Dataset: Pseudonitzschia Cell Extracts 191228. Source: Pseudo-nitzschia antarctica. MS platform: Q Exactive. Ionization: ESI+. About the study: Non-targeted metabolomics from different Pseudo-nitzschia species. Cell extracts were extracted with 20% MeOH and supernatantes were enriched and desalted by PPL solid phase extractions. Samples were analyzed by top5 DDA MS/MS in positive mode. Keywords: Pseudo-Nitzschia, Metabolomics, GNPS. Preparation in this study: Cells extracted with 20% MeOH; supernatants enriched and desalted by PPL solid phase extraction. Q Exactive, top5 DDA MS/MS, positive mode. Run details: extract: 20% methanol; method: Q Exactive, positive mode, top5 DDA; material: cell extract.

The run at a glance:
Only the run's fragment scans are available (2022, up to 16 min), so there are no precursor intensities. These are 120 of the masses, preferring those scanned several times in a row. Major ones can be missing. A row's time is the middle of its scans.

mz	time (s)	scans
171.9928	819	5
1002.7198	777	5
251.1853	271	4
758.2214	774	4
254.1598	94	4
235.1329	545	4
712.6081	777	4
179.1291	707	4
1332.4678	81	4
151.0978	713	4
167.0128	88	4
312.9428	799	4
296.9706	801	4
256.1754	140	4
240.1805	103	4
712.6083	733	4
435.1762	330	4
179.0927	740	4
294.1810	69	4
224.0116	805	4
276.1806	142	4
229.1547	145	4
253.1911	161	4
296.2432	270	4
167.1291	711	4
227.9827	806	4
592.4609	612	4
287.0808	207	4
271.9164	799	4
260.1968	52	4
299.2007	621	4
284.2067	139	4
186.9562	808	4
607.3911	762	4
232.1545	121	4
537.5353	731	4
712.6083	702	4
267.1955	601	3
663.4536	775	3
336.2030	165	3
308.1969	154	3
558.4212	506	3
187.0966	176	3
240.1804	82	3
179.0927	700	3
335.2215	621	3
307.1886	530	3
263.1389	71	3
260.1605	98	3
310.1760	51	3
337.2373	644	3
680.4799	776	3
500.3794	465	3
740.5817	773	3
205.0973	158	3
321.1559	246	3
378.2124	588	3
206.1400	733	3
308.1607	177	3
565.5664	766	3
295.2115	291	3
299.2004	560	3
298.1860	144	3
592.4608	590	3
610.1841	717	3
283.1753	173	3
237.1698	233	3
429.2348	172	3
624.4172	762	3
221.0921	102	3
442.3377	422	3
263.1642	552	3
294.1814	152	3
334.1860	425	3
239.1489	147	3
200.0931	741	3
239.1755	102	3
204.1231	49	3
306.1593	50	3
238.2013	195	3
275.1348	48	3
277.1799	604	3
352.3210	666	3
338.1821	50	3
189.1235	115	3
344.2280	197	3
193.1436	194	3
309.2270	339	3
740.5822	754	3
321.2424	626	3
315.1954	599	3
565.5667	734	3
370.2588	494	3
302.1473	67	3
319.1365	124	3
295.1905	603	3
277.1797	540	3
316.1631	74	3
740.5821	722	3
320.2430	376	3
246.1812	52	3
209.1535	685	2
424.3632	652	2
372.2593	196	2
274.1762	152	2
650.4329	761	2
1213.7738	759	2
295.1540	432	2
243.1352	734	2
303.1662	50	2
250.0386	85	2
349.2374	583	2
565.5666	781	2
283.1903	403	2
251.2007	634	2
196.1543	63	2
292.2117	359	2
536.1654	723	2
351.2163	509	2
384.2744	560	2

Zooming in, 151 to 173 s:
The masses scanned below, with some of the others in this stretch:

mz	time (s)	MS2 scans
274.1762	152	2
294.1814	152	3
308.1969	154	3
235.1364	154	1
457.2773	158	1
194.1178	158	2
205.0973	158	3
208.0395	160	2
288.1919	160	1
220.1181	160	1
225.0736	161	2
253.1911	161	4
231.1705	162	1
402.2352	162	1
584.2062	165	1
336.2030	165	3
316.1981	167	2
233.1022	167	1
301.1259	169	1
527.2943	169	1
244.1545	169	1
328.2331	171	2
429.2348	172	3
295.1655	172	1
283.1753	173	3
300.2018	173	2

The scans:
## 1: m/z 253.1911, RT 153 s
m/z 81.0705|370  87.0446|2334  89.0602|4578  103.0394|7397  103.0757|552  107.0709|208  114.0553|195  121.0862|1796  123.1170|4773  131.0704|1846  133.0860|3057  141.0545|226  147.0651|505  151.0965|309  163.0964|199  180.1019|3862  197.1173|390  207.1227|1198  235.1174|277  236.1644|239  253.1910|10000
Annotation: C14H25N2O2+; most likely C14H24N2O2 as [M+H]+. No structure assigned. A better scan would help confirm this.
Possible structures for C14H24N2O2 [M+H]+ (probability): CC1CC(=O)N(C2CC(C)(C)NC(C)(C)C2)C1=O: 0.31; 1-(2,2,6,6-tetramethylpiperidin-4-yl)piperidine-2,6-dione, CC1(C)CC(N2C(=O)CCCC2=O)CC(C)(C)N1: 0.13; not listed: 0.56
Peak assignments: 81.0705 C6H9+; 87.0446 C4H7O2+; 103.0757 C5H11O2+; 123.1170 C9H15+; 180.1019 C10H14NO2+; 253.1910 precursor

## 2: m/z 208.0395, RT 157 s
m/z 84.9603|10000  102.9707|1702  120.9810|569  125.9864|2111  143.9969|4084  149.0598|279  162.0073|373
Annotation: Probably not a sample metabolite as such: calcium adduct ion, CaC7H10N3O2+.

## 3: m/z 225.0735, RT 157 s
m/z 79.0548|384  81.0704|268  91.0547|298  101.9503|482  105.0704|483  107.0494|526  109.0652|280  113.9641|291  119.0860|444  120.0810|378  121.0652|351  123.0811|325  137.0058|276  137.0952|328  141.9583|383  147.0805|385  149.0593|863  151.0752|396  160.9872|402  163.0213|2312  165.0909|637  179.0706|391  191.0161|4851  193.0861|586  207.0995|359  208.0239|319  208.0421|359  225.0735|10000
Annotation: Ion formula C9H14NaO5+; adduct and structure open. Another ion of the same compound would help confirm this.

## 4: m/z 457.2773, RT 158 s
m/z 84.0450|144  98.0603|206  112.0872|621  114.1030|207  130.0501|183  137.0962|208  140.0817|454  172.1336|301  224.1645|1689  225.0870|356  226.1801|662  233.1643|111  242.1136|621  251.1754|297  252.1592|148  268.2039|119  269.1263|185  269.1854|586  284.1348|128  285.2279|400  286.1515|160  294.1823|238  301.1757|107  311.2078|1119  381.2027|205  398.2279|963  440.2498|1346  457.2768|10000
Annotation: By mass alone: 172.1336 C9H18NO2+, 137.0962 C9H13O+, 130.0501 C5H8NO3+, 114.1030 C5H12N3+, 112.0872 C5H10N3+, 98.0603 C5H8NO+, 84.0450 C4H6NO+. Formula: undetermined. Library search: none.

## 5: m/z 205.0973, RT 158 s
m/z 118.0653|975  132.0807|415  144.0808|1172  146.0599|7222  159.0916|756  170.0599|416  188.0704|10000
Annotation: Likely Tryptophan, NC(Cc1c[nH]c2ccccc12)C(=O)O (C11H12N2O2, [M+H]+). Likely class: Indoles and derivatives.
Possible structures for C11H12N2O2 [M+H]+ (probability): Tryptophan, NC(Cc1c[nH]c2ccccc12)C(=O)O: 0.84; not listed: 0.16
Peak assignments: 118.0653 C8H8N+; 132.0807 C9H10N+; 144.0808 C10H10N+; 146.0599 C9H8NO+; 159.0916 C10H11N2+ tryptophan immonium; 170.0599 C11H8NO+; 188.0704 C11H10NO2+

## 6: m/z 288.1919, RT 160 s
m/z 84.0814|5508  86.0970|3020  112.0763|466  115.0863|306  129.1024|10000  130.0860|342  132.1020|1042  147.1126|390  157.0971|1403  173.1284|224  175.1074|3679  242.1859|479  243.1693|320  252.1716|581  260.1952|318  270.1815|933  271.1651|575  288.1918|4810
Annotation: C13H26N3O4+; most likely C13H25N3O4 as [M+H]+. No structure assigned. Likely class: Carboxylic acids and derivatives.
Possible structures for C13H25N3O4 [M+H]+ (probability): CC(C)CC(NC(=O)C(CCCCN)NC=O)C(=O)O (in silico): 0.08; [(2S)-2-formamidohexanoyl] (2S)-2,6-diaminohexanoate, CCCCC(NC=O)C(=O)OC(=O)C(N)CCCCN: 0.04; CCC(C)C(NC(=O)C(CCCCN)NC=O)C(=O)O (in silico): 0.04; not listed: 0.84
Peak assignments: 84.0814 C5H10N+; 86.0970 C5H12N+; 112.0763 C6H10NO+; 129.1024 C6H13N2O+; 132.1020 C6H14NO2+; 157.0971 C7H13N2O2+; 175.1074 C7H15N2O3+; 252.1716 C13H22N3O2+; 270.1815 C13H24N3O3+; 271.1651 C13H23N2O4+; 288.1918 precursor

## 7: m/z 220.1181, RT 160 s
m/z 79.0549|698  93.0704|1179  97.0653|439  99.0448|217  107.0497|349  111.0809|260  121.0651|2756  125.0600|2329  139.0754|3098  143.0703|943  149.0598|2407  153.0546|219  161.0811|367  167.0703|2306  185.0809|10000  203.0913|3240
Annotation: Ion formula C9H18NO5+; adduct and structure open.
Peak assignments: 79.0549 C6H7+; 93.0704 C7H9+; 97.0653 C6H9O+; 121.0651 C8H9O+; 125.0600 C7H9O2+; 139.0754 C8H11O2+; 143.0703 C7H11O3+; 149.0598 C9H9O2+; 167.0703 C9H11O3+; 185.0809 C9H13O4+; 203.0913 C9H15O5+

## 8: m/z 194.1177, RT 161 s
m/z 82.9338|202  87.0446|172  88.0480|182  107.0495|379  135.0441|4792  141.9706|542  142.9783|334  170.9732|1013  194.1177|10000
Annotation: Ion formula C11H16NO2+; adduct and structure open. A better scan would help confirm this.
Peak assignments: 107.0495 C7H7O+; 135.0441 C8H7O2+; 194.1177 precursor

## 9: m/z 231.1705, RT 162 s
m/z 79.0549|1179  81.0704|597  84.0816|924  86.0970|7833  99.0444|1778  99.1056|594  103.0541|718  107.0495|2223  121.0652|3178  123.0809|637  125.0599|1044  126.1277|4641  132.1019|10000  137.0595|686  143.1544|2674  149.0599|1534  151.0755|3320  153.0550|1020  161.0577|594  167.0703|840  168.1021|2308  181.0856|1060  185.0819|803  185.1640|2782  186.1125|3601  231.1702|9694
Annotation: C11H23N2O3+; most likely C11H22N2O3 as [M+H]+. No structure assigned. A better scan would help confirm this.
Possible structures for C11H22N2O3 [M+H]+ (probability): Valylleucine, CC(C)CC(NC(=O)C(N)C(C)C)C(=O)O: 0.23; ValylIsoleucine, CCC(C)C(NC(=O)C(N)C(C)C)C(=O)O: 0.10; Leucylvaline, CC(C)CC(N)C(=O)NC(C(=O)O)C(C)C: 0.04; not listed: 0.63
Peak assignments: 79.0549 C6H7+; 81.0704 C6H9+; 84.0816 C5H10N+; 86.0970 C5H12N+; 99.0444 C5H7O2+; 103.0541 C8H7+; 107.0495 C7H7O+; 121.0652 C8H9O+; 123.0809 C8H11O+; 125.0599 C7H9O2+; 126.1277 C8H16N+; 132.1019 C6H14NO2+; 143.1544 C8H19N2+; 168.1021 C9H14NO2+; 186.1125 C9H16NO3+; 231.1702 precursor

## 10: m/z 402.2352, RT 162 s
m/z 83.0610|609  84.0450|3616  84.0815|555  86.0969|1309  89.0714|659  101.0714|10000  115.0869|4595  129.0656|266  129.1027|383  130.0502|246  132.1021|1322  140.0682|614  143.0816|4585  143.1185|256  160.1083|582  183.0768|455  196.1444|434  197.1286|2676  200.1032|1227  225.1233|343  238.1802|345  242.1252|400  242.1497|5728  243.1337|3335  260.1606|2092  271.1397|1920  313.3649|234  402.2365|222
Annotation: C17H32N5O6+; most likely C17H31N5O6 as [M+H]+. No structure assigned.
Peak assignments: 83.0610 C4H7N2+; 84.0450 C4H6NO+; 84.0815 C5H10N+; 86.0969 C5H12N+; 89.0714 C3H9N2O+; 101.0714 C4H9N2O+; 115.0869 C5H11N2O+; 132.1021 C6H14NO2+; 143.0816 C6H11N2O2+; 160.1083 C6H14N3O2+; 183.0768 C8H11N2O3+; 196.1444 C10H18N3O+; 197.1286 C10H17N2O2+; 200.1032 C8H14N3O3+; 242.1252 C9H16N5O3+; 242.1497 C11H20N3O3+; 243.1337 C9H17N5O3+•; 260.1606 C11H22N3O4+; 402.2365 precursor

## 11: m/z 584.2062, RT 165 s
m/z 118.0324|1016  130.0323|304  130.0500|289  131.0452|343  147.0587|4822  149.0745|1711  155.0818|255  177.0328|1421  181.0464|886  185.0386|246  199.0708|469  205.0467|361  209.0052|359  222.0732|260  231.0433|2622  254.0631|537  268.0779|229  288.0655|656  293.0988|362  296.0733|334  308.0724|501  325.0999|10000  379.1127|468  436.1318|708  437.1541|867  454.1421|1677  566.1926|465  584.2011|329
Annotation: C21H38N5O10S2+; most likely C21H37N5O10S2 as [M+H]+. No structure assigned. Likely class: Carboxylic acids and derivatives.
Possible structures for C21H37N5O10S2 [M+H]+ (probability): CC(C)(CO)C(O)C(=O)NCCC(=O)NCCSSCC(NC(=O)CCC(N)C(=O)O)C(=O)NCC(=O)O (in silico): 0.20; not listed: 0.80
Peak assignments: 118.0324 C4H8NOS+; 147.0587 C5H11N2OS+; 149.0745 C5H13N2OS+; 177.0328 C5H9N2O3S+; 437.1541 C16H29N4O6S2+; 584.2011 precursor

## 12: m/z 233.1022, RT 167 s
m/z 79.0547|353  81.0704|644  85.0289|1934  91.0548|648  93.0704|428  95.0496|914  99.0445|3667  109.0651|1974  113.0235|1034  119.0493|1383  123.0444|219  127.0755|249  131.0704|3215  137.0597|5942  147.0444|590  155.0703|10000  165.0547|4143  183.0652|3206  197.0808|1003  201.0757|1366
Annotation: Tentative composition C10H17O6+.
Peak assignments: 81.0704 C6H9+; 85.0289 C4H5O2+; 91.0548 C7H7+; 93.0704 C7H9+; 95.0496 C6H7O+; 99.0445 C5H7O2+; 109.0651 C7H9O+; 113.0235 C5H5O3+; 119.0493 C8H7O+; 131.0704 C6H11O3+; 137.0597 C8H9O2+; 147.0444 C9H7O2+; 155.0703 C8H11O3+; 165.0547 C9H9O3+; 183.0652 C9H11O4+; 197.0808 C10H13O4+; 201.0757 C9H13O5+

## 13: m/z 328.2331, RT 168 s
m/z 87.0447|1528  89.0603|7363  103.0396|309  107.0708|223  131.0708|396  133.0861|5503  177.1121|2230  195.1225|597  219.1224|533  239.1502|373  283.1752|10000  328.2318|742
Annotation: [M+NH4]+ of C14H30O7; best candidate, uncertain: CCOCCOCCOCCOCCOCCOCCO.
Possible structures for C14H30O7 [M+NH4]+ (probability): CCOCCOCCOCCOCCOCCOCCO: 0.62; not listed: 0.38
Peak assignments: 87.0447 C4H7O2+; 89.0603 C4H9O2+; 133.0861 C6H13O3+; 177.1121 C8H17O4+; 195.1225 C8H19O5+; 283.1752 C12H27O7+; 328.2318 precursor

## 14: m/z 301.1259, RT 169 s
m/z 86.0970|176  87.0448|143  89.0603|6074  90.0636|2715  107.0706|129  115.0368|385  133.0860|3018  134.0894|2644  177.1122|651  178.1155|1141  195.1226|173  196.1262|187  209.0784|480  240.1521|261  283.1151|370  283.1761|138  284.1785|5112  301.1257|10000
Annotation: By mass alone: 133.0860 C6H13O3+, 89.0603 C4H9O2+. Commonly read as 133.0860 (polyethylene glycol unit), 89.0603 (polyethylene glycol unit), though other structures fit. Formula: undetermined. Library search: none.

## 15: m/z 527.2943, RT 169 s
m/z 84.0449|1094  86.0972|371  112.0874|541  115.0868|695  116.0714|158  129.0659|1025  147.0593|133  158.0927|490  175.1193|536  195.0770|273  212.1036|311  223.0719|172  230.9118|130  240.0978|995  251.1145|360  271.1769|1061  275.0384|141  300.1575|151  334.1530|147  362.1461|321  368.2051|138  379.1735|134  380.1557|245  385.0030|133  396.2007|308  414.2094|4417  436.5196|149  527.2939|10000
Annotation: By mass alone: 158.0927 C6H12N3O2+, 129.0659 C5H9N2O2+, 115.0868 C5H11N2O+, 112.0874 C5H10N3+, 86.0972 C5H12N+, 84.0449 C4H6NO+. Commonly read as 84.0449 (glutamate or glutamine fragment), though other structures fit. Formula: undetermined. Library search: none.

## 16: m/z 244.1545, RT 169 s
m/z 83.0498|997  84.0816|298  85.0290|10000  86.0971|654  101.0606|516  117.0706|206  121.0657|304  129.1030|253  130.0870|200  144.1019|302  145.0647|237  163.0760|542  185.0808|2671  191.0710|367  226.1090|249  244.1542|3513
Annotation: CAR 5:1, C12H22NO4, [M]+ (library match). Double-bond position and branching are not determined.
Peak assignments: 83.0498 C5H7O+; 85.0290 C4H5O2+; 101.0606 C5H9O2+; 144.1019 C7H14NO2+; 185.0808 C9H13O4+; 244.1542 precursor

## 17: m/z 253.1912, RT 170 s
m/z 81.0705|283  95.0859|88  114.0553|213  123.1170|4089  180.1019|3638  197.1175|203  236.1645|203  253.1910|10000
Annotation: C14H25N2O2+; most likely C14H24N2O2 as [M+H]+. No structure assigned.
Possible structures for C14H24N2O2 [M+H]+ (probability): CC1CC(=O)N(C2CC(C)(C)NC(C)(C)C2)C1=O: 0.34; 1-(2,2,6,6-tetramethylpiperidin-4-yl)piperidine-2,6-dione, CC1(C)CC(N2C(=O)CCCC2=O)CC(C)(C)N1: 0.15; not listed: 0.51
Peak assignments: 81.0705 C6H9+; 114.0553 C5H8NO2+; 123.1170 C9H15+; 180.1019 C10H14NO2+; 236.1645 C14H22NO2+; 253.1910 precursor

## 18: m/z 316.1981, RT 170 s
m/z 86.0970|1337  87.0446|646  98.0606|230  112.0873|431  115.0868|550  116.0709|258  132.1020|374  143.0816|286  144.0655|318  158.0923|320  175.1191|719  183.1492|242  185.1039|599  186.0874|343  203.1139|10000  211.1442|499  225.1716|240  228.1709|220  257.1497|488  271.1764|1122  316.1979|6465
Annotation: C13H26N5O4+; most likely C13H25N5O4 as [M+H]+. No structure assigned. Likely class: Carboxylic acids and derivatives.
Peak assignments: 86.0970 C5H12N+; 87.0446 C4H7O2+; 112.0873 C5H10N3+; 115.0868 C5H11N2O+; 175.1191 C6H15N4O2+; 185.1039 C7H13N4O2+; 203.1139 C7H15N4O3+; 211.1442 C11H19N2O2+; 257.1497 C12H21N2O4+; 271.1764 C12H23N4O3+; 316.1979 precursor

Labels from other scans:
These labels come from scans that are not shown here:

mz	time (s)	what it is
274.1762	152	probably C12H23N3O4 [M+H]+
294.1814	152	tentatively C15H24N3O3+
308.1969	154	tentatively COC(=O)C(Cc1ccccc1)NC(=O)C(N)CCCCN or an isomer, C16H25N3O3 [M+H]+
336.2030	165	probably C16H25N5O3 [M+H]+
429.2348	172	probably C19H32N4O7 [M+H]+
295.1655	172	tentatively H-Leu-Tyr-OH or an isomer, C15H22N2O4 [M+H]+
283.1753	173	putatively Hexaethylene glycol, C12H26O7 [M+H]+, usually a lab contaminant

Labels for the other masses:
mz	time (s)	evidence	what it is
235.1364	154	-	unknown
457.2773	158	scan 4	unknown
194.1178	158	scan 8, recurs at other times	probably C11H16NO2+ (perhaps background, or a peak's tail)
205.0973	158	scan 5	likely Tryptophan, C11H12N2O2 [M+H]+
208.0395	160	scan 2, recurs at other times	probably a calcium adduct ion (perhaps background, or a peak's tail)
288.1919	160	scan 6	probably C13H25N3O4 [M+H]+
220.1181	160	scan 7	C9H18NO5+
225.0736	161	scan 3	probably C9H14NaO5+
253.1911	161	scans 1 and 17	probably C14H24N2O2 [M+H]+
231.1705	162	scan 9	probably C11H22N2O3 [M+H]+
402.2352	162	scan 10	probably C17H31N5O6 [M+H]+
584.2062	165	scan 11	probably C21H37N5O10S2 [M+H]+
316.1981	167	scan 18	probably C13H25N5O4 [M+H]+
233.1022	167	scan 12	tentatively C10H17O6+
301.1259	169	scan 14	unknown
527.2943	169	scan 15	unknown
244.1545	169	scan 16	putatively CAR 5:1, C12H22NO4 [M]+
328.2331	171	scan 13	tentatively CCOCCOCCOCCOCCOCCOCCO, C14H30O7 [M+NH4]+, usually a lab contaminant
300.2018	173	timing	probably [M+NH4]+ of the molecule that gives 283.1753 (putatively Hexaethylene glycol), usually a lab contaminant

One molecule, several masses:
- At 173 s, 2 masses probably come from one molecule, putatively Hexaethylene glycol (C12H26O7), usually a lab contaminant: 283.1753 [M+H]+ and 300.2018 [M+NH4]+.